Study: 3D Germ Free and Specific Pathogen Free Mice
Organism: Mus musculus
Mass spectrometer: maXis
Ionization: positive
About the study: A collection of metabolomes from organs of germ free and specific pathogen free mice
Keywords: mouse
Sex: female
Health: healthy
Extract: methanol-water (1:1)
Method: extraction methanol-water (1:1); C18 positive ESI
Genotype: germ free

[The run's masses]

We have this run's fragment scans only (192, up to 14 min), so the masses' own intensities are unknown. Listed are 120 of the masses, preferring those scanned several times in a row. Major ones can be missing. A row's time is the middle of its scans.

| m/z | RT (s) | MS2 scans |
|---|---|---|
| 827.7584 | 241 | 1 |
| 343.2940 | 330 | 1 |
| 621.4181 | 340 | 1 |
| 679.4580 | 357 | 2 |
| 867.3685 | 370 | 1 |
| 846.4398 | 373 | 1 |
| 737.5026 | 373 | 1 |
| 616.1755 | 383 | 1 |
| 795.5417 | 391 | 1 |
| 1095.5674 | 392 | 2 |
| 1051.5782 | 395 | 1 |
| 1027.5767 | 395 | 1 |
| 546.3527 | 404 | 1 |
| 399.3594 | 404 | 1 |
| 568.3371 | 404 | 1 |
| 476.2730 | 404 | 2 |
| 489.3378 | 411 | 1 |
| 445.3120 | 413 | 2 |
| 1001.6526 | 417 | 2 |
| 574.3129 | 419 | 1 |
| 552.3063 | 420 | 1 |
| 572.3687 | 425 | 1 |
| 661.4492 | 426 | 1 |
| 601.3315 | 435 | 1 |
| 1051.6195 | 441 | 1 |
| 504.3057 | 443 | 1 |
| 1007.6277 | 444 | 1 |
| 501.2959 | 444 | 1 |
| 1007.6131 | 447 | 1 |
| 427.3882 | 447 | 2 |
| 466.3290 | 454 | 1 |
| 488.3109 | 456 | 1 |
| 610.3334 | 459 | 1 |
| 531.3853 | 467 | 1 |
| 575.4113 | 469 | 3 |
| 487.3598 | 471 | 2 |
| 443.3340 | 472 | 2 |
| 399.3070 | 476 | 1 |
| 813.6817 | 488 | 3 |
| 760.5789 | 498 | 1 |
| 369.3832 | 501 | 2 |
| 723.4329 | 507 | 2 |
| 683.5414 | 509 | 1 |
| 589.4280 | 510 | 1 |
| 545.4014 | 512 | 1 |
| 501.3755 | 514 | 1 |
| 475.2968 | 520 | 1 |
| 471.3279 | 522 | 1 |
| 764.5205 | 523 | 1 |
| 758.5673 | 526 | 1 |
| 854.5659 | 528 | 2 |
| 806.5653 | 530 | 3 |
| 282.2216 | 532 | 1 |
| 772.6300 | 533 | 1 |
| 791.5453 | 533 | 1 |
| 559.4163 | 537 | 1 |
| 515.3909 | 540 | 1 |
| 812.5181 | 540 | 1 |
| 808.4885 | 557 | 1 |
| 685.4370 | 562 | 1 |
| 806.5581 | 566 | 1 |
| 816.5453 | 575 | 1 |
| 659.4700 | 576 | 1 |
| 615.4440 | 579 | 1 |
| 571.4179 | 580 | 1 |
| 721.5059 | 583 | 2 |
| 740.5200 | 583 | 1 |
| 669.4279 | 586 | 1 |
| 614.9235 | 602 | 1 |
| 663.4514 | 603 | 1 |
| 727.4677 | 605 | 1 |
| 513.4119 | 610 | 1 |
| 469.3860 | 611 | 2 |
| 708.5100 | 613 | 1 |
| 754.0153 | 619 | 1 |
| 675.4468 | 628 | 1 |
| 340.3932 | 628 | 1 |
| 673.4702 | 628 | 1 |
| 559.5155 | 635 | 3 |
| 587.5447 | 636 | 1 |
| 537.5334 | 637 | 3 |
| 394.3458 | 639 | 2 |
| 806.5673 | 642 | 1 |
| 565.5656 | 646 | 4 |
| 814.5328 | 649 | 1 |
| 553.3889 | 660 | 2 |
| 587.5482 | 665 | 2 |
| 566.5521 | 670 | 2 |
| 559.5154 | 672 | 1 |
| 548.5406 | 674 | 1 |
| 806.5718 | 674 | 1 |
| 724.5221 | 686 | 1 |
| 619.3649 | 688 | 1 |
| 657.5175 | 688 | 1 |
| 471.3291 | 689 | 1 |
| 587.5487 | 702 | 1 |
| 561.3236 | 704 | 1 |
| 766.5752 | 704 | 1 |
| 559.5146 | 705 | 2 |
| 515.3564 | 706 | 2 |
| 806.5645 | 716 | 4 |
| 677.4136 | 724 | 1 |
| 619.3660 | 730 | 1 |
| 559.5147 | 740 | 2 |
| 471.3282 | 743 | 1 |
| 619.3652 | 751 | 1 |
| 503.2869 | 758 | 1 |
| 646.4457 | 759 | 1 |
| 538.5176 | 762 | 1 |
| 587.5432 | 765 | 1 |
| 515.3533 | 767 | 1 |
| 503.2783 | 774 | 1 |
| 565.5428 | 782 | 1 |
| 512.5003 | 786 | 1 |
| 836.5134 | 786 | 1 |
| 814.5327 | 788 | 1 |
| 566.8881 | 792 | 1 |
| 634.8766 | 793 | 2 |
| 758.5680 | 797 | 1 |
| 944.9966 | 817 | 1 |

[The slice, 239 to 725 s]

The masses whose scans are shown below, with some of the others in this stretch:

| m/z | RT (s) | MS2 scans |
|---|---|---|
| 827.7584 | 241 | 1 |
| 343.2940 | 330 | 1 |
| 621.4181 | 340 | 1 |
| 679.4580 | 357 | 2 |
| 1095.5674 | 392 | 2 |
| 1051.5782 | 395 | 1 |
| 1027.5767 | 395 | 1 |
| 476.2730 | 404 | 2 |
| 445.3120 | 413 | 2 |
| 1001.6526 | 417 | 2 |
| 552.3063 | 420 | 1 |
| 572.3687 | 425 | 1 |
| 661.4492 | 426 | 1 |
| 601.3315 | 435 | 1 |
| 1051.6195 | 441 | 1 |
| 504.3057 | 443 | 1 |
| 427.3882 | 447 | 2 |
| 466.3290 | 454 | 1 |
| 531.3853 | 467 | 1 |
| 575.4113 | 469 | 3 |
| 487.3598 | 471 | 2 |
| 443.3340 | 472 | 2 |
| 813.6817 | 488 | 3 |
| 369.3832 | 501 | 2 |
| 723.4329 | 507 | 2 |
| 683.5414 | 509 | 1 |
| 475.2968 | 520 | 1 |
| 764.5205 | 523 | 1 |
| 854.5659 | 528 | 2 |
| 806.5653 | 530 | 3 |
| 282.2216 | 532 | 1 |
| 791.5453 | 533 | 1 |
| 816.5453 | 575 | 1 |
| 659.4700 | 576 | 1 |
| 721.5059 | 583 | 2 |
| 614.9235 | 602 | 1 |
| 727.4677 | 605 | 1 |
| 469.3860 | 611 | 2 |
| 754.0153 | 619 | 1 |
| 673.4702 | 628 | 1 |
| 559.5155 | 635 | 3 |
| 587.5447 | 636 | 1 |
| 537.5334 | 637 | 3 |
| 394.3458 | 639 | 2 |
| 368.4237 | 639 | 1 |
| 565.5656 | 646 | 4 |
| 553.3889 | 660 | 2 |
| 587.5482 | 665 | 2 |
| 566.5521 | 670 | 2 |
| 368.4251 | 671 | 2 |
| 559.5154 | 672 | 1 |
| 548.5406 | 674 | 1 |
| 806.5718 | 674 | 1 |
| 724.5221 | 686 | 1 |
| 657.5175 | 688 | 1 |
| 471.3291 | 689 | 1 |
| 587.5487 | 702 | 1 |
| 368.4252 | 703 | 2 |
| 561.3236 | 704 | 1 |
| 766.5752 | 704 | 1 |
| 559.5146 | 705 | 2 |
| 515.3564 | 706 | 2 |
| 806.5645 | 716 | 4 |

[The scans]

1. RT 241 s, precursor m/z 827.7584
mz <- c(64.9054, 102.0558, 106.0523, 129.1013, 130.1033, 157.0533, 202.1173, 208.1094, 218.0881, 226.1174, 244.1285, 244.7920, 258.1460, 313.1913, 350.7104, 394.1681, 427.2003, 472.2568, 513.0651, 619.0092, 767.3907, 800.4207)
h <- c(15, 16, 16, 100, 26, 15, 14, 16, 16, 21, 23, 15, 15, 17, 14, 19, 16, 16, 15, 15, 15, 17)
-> Low-mass fragments fit 102.0558 C4H8NO2+.

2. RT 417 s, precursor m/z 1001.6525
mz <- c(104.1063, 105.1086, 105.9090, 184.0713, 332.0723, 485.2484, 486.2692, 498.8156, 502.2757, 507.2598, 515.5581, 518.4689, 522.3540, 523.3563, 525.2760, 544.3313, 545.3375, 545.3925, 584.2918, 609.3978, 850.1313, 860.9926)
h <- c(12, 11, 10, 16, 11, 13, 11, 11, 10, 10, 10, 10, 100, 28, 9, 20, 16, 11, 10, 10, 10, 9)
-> Low-mass fragments fit 104.1063 C5H14NO+.

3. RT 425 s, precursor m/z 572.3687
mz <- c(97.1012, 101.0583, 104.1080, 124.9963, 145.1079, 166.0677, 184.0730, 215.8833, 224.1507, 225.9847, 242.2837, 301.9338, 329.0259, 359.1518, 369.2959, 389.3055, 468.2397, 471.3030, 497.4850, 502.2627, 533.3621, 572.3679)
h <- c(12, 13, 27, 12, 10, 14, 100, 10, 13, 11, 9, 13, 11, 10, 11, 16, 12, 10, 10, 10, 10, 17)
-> LPC 22:4, C30H54NO7P, [M+H]+; lysophosphatidylcholine by its class-specific fragments.
Assigned peaks:
- m/z 572.3679 C30H55NO7P+ (precursor)
- m/z 533.3621 C28H54O7P+ loss of C2HN
- m/z 471.3030 C29H44O3P+
- m/z 389.3055 C25H41O3+ loss of C5H14NO4P
- m/z 242.2837 C16H36N+
- m/z 184.0730 C5H15NO4P+
- m/z 104.1080 C5H14NO+
- m/z 97.1012 C7H13+

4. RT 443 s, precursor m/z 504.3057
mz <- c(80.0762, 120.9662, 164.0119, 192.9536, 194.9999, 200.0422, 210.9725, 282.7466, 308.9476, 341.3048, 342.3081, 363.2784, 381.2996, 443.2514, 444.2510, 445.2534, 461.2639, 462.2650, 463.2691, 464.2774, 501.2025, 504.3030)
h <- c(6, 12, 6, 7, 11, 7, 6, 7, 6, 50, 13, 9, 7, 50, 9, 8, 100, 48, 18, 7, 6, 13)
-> Composition C23H48NNaO7P+; not identified further. Class: Glycerophospholipids.
Assigned peaks:
- m/z 504.3030 C23H48NNaO7P+ (precursor)
- m/z 461.2639 C21H43NaO7P+ loss of C2H5N
- m/z 444.2510 C20H40NNaO6P+ loss of C3H8O
- m/z 443.2514 C21H41NaO6P+ loss of C2H7NO
- m/z 341.3048 C21H41O3+ loss of C2H7NNaO4P

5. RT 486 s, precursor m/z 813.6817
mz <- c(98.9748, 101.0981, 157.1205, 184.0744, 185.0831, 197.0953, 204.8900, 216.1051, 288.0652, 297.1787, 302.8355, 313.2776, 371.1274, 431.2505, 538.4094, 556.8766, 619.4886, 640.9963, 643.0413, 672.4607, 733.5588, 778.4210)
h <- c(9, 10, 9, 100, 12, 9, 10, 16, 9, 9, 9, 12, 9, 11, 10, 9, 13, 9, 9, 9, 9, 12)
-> Lipid: SM 42:2;O2 (C47H93N2O6P, [M+H]+).
Assigned peaks:
- m/z 197.0953 C14H13O+
- m/z 184.0744 C5H15NO4P+

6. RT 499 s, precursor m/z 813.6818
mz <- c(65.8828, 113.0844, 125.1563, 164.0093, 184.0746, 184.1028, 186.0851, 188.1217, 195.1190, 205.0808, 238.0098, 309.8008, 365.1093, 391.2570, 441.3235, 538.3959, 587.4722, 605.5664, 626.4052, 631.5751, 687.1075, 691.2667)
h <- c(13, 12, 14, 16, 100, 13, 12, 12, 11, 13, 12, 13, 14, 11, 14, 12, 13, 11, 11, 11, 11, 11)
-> Fragments are those of a sphingomyelin. Mass fits SM 42:2;O2, C47H93N2O6P, as [M+H]+.
Assigned peaks:
- m/z 184.0746 C12H10NO+

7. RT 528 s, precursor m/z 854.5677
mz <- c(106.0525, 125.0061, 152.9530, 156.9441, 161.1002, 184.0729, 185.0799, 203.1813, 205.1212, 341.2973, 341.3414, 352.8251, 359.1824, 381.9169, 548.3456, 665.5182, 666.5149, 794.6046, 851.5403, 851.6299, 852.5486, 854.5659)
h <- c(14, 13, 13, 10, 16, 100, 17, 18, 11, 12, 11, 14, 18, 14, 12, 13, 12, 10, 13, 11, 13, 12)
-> Fragments are those of a phosphatidylcholine. Mass fits PC 42:10, C50H80NO8P, as [M+H]+.
Assigned peaks:
- m/z 854.5659 C50H81NO8P+ (precursor)
- m/z 666.5149 C43H71O3P+•
- m/z 359.1824 C14H32O8P+
- m/z 341.3414 C22H45O2+
- m/z 205.1212 C13H17O2+
- m/z 185.0799 C9H13O4+
- m/z 184.0729 C5H15NO4P+

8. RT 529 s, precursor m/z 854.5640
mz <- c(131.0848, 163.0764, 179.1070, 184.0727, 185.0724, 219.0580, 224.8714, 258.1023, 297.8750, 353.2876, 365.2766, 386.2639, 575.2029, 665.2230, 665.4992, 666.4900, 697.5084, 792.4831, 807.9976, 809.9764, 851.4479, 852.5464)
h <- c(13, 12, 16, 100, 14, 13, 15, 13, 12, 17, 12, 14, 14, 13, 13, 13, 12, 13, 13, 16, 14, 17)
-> phosphatidylcholine; PC 42:10; C50H80NO8P; [M+H]+.
Assigned peaks:
- m/z 184.0727 C5H15NO4P+
- m/z 179.1070 C11H15O2+
- m/z 131.0848 C10H11+

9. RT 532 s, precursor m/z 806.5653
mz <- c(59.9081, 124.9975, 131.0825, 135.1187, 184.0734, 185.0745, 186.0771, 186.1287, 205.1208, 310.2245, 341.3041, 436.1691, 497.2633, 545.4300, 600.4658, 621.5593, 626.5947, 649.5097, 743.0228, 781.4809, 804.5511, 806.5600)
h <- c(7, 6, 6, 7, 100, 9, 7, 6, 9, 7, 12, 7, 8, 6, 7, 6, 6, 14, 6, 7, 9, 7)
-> phosphatidylcholine; PC 38:6; C46H80NO8P; [M+H]+.
Assigned peaks:
- m/z 806.5600 C46H81NO8P+ (precursor)
- m/z 545.4300 C31H62O5P+
- m/z 497.2633 C26H42O7P+
- m/z 341.3041 C21H41O3+
- m/z 186.1287 C13H16N+
- m/z 184.0734 C5H15NO4P+

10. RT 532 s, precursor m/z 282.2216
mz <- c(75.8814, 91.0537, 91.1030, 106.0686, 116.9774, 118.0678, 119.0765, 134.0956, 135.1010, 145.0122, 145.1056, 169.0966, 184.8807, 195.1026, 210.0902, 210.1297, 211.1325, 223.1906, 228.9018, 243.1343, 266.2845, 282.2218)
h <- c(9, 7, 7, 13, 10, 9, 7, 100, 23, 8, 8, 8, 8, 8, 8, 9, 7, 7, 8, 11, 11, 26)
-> C20H28N+; most likely C20H27N as [M+H]+. No structure assigned.
Assigned peaks:
- m/z 282.2218 C20H28N+ (precursor)
- m/z 134.0956 C9H12N+ loss of C11H16
- m/z 91.0537 C7H7+ loss of C13H21N

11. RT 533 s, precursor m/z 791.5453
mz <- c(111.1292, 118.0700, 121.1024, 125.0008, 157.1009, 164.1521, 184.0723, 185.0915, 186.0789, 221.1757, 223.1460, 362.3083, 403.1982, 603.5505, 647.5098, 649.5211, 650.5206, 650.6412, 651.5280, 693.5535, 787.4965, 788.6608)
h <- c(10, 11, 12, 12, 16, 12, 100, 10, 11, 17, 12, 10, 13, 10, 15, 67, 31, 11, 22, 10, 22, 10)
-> Low-mass fragments fit 157.1009 C12H13+.

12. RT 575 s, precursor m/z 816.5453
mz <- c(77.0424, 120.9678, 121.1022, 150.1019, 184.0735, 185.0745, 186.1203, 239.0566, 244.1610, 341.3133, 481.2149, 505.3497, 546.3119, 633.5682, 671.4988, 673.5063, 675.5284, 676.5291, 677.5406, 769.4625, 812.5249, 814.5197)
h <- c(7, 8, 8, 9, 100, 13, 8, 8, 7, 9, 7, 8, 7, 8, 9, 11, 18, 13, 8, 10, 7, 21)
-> Losses from the precursor: C2H8NO4P to 675.5284. Low-mass fragments fit 150.1019 C8H12N3+, 121.1022 C9H13+.

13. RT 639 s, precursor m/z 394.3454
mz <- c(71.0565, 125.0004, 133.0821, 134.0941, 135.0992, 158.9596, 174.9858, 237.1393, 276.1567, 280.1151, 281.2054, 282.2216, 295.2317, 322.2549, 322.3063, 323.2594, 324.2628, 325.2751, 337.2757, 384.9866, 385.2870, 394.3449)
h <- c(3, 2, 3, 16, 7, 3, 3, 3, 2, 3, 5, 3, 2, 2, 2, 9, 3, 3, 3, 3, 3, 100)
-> Ion formula probably C28H44N+.

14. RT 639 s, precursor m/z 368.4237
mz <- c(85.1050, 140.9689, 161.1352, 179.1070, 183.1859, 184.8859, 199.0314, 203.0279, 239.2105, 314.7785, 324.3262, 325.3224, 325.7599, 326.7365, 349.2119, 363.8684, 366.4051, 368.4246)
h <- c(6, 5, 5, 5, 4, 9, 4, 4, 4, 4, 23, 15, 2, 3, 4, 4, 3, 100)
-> Ion formula probably C25H54N+. A better scan would help confirm this.

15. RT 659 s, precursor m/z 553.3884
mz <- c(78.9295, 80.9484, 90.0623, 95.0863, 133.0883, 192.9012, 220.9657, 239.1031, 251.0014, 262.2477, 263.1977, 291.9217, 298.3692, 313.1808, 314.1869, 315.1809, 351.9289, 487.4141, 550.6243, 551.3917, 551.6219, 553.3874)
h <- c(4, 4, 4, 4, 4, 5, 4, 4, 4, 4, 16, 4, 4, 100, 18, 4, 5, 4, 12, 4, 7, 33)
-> Tentatively vitamin e succinate, Cc1c(C)c2c(c(C)c1OC(=O)CCC(=O)O)CCC(C)(CCCC(C)CCCC(C)CCCC(C)C)O2 or a related isomer (C33H54O5, [M+Na]+). A better scan would help confirm this.
Assigned peaks:
- m/z 553.3874 C33H54NaO5+ (precursor)
- m/z 313.1808 C20H25O3+
- m/z 263.1977 C15H28NaO2+
- m/z 95.0863 C7H11+

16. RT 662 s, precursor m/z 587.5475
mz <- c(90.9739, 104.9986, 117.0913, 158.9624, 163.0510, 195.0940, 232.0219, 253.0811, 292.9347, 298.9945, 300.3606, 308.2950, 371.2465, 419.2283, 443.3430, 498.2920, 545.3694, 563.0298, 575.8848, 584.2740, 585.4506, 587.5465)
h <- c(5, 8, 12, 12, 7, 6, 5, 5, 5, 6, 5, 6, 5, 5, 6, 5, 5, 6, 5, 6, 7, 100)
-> Ion formula probably C36H72N2NaO2+. Another ion of the same compound would help confirm this.

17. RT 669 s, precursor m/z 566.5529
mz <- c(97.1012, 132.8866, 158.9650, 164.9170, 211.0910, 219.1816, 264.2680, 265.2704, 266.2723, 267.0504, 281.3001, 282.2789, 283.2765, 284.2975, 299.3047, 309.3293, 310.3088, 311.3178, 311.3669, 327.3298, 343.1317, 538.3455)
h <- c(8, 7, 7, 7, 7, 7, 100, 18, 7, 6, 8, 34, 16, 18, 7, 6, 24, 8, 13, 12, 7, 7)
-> ceramide; Cer 18:1;O2/18:0; C36H71NO3; [M+H]+.
Assigned peaks:
- m/z 311.3669 C22H47+
- m/z 310.3088 C20H40NO+
- m/z 282.2789 C18H36NO+
- m/z 264.2680 C18H34N+
- m/z 97.1012 C7H13+

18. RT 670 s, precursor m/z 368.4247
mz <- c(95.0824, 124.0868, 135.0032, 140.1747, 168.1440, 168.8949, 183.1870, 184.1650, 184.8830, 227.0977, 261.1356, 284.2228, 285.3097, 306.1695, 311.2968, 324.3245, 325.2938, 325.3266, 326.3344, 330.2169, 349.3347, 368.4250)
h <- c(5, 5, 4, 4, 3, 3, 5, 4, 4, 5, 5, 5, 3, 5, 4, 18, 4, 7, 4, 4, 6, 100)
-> Ion formula probably C25H54N+. A better scan would help confirm this.

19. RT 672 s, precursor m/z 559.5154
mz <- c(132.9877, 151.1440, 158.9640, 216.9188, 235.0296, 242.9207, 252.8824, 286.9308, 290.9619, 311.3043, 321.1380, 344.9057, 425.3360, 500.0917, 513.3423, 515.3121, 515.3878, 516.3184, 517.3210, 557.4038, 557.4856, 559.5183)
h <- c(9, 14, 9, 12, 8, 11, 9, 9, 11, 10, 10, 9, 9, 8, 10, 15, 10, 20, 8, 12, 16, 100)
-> Ion formula probably C34H68N2NaO2+. Another ion of the same compound would help confirm this.

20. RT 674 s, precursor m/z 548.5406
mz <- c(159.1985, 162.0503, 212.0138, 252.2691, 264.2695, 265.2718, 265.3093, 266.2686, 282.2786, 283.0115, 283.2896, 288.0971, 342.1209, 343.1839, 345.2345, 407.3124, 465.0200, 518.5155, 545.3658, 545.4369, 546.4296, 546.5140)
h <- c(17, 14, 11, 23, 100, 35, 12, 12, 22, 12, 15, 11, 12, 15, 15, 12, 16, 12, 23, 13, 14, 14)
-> Appears at about the same time as scan 17, and together they fit one molecule, C36H71NO3, as [M+H]+ there and [M+H-H2O]+ here. Level 3: Cer 18:1;O2/18:0 | C36H71NO3 | [M+H-H2O]+.
Assigned peaks:
- m/z 282.2786 C18H36NO+
- m/z 264.2695 C18H34N+
- m/z 252.2691 C17H34N+

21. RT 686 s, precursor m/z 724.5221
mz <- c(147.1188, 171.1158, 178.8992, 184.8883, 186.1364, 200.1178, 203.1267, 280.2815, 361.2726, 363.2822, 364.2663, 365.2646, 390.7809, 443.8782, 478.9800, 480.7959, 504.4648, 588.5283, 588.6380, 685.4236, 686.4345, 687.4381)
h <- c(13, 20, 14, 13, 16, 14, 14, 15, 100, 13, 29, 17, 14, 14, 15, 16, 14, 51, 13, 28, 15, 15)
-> Ion formula probably C41H75NO7P+. A better scan would help confirm this.

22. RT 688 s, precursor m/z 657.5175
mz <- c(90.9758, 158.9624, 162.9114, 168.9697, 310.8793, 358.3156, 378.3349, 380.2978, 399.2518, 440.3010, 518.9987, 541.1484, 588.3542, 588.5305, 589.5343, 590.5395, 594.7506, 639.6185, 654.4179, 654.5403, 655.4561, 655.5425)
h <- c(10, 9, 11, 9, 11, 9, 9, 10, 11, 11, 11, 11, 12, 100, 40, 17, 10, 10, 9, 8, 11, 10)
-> Reads as inorganic or metal-containing ion.

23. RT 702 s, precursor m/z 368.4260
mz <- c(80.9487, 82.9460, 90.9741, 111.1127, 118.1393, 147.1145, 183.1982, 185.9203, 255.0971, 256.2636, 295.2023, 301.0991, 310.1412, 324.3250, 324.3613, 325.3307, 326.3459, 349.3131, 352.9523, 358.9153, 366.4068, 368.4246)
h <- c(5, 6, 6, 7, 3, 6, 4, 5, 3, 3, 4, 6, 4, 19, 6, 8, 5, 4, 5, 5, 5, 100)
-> Ion formula probably C25H54N+. A better scan would help confirm this.

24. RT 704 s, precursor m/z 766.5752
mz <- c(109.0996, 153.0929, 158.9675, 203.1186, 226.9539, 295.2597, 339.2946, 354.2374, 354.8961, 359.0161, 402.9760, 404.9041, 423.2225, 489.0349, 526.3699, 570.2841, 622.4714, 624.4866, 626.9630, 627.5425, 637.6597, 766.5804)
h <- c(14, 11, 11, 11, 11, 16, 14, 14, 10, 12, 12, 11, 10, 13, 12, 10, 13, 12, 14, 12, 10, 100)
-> Ion formula probably C42H81NNaO9+. Another ion of the same compound would help confirm this.

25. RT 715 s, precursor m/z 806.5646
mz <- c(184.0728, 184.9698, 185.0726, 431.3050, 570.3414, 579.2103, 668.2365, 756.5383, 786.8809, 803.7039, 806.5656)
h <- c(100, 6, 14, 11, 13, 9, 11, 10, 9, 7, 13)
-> phosphatidylcholine; PC 38:6; C46H80NO8P; [M+H]+.
Assigned peaks:
- m/z 806.5656 C46H81NO8P+ (precursor)
- m/z 184.0728 C5H15NO4P+

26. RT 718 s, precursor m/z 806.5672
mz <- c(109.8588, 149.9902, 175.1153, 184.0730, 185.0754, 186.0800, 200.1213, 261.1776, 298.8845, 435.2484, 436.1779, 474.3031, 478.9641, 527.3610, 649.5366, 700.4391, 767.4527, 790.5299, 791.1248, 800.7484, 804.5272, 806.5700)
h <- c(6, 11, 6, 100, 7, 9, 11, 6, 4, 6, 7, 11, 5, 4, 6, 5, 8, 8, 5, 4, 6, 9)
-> PC 38:6, C46H80NO8P, [M+H]+; phosphatidylcholine by its class-specific fragments.
Assigned peaks:
- m/z 806.5700 C46H81NO8P+ (precursor)
- m/z 435.2484 C21H40O7P+
- m/z 184.0730 C5H15NO4P+

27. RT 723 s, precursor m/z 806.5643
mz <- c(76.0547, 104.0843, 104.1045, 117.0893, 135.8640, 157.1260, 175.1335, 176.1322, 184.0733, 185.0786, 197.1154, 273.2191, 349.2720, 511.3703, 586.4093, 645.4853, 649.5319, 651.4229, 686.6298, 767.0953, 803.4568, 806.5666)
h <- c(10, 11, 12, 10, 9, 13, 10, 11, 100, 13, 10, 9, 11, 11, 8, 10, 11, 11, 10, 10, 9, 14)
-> Level 3: PC 38:6 | C46H80NO8P | [M+H]+.
Assigned peaks:
- m/z 806.5666 C46H81NO8P+ (precursor)
- m/z 651.4229 C36H62NO7P+•
- m/z 649.5319 C40H74O4P+ loss of C6H7NO4
- m/z 349.2720 C22H37O3+
- m/z 184.0733 C5H15NO4P+
- m/z 175.1335 C9H19O3+

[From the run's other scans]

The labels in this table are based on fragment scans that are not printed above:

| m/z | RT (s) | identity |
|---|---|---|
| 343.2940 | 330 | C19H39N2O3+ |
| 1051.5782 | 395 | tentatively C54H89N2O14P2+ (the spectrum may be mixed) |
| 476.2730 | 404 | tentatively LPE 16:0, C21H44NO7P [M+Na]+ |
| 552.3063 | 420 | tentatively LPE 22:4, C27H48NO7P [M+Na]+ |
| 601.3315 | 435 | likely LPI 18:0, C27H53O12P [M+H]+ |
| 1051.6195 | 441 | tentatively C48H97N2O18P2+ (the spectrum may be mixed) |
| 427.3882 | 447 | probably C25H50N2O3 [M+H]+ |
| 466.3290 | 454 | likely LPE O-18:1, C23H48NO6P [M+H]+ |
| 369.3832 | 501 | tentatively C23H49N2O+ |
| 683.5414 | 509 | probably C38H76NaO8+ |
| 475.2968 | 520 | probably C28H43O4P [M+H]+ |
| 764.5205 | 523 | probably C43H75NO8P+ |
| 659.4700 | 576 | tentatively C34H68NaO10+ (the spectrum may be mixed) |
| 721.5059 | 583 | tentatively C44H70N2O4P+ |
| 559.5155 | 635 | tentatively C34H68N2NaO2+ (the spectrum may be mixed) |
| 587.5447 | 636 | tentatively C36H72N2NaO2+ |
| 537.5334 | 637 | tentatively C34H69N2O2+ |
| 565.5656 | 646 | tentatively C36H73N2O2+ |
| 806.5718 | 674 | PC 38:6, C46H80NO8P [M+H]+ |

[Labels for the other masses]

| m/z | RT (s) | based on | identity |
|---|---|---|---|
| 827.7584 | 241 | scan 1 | unknown |
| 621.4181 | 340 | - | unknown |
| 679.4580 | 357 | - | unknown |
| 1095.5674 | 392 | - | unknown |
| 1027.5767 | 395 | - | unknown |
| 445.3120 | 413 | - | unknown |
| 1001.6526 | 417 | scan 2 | unknown |
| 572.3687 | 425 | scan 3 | LPC 22:4, C30H54NO7P [M+H]+ |
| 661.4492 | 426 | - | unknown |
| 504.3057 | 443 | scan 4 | C23H48NNaO7P+ |
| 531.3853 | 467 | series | likely an ethoxylated polymer, in a series 44.026 Da apart in neutral mass |
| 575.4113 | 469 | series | likely an ethoxylated polymer, in a series 44.026 Da apart in neutral mass |
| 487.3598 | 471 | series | likely an ethoxylated polymer, in a series 44.026 Da apart in neutral mass |
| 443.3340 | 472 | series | likely an ethoxylated polymer, in a series 44.026 Da apart in neutral mass |
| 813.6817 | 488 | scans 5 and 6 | SM 42:2;O2, C47H93N2O6P [M+H]+ |
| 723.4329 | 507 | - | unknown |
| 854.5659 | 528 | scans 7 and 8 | PC 42:10, C50H80NO8P [M+H]+ |
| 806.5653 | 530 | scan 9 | PC 38:6, C46H80NO8P [M+H]+ |
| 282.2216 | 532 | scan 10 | probably C20H27N [M+H]+ |
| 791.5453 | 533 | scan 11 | unknown |
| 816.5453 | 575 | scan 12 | unknown |
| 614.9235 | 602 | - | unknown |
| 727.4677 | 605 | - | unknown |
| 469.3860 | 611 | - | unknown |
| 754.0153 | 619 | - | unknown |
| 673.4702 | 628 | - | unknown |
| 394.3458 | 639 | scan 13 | tentatively C28H44N+ |
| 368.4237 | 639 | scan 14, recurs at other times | tentatively C25H54N+ (perhaps background, or a peak's tail) |
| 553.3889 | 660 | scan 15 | tentatively vitamin e succinate or an isomer, C33H54O5 [M+Na]+ |
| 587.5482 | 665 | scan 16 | tentatively C36H72N2NaO2+ |
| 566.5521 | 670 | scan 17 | Cer 18:1;O2/18:0, C36H71NO3 [M+H]+ |
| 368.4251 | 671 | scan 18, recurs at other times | tentatively C25H54N+ (perhaps background, or a peak's tail) |
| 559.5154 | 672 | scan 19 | tentatively C34H68N2NaO2+ |
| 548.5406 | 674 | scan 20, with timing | probably [M+H-H2O]+ of the molecule that gives 566.5521 (Cer 18:1;O2/18:0) |
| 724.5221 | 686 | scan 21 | tentatively C41H75NO7P+ |
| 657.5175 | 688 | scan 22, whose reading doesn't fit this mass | unknown |
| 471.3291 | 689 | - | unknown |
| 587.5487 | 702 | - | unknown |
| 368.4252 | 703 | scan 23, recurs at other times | tentatively C25H54N+ (perhaps background, or a peak's tail) |
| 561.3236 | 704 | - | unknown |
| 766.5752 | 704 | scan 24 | tentatively C42H81NNaO9+ |
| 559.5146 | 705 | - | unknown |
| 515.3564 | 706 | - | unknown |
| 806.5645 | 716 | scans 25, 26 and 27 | PC 38:6, C46H80NO8P [M+H]+ |

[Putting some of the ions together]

- At 670 s, 2 masses probably come from one molecule, Cer 18:1;O2/18:0 (C36H71NO3): 566.5521 [M+H]+ and 548.5406 [M+H-H2O]+.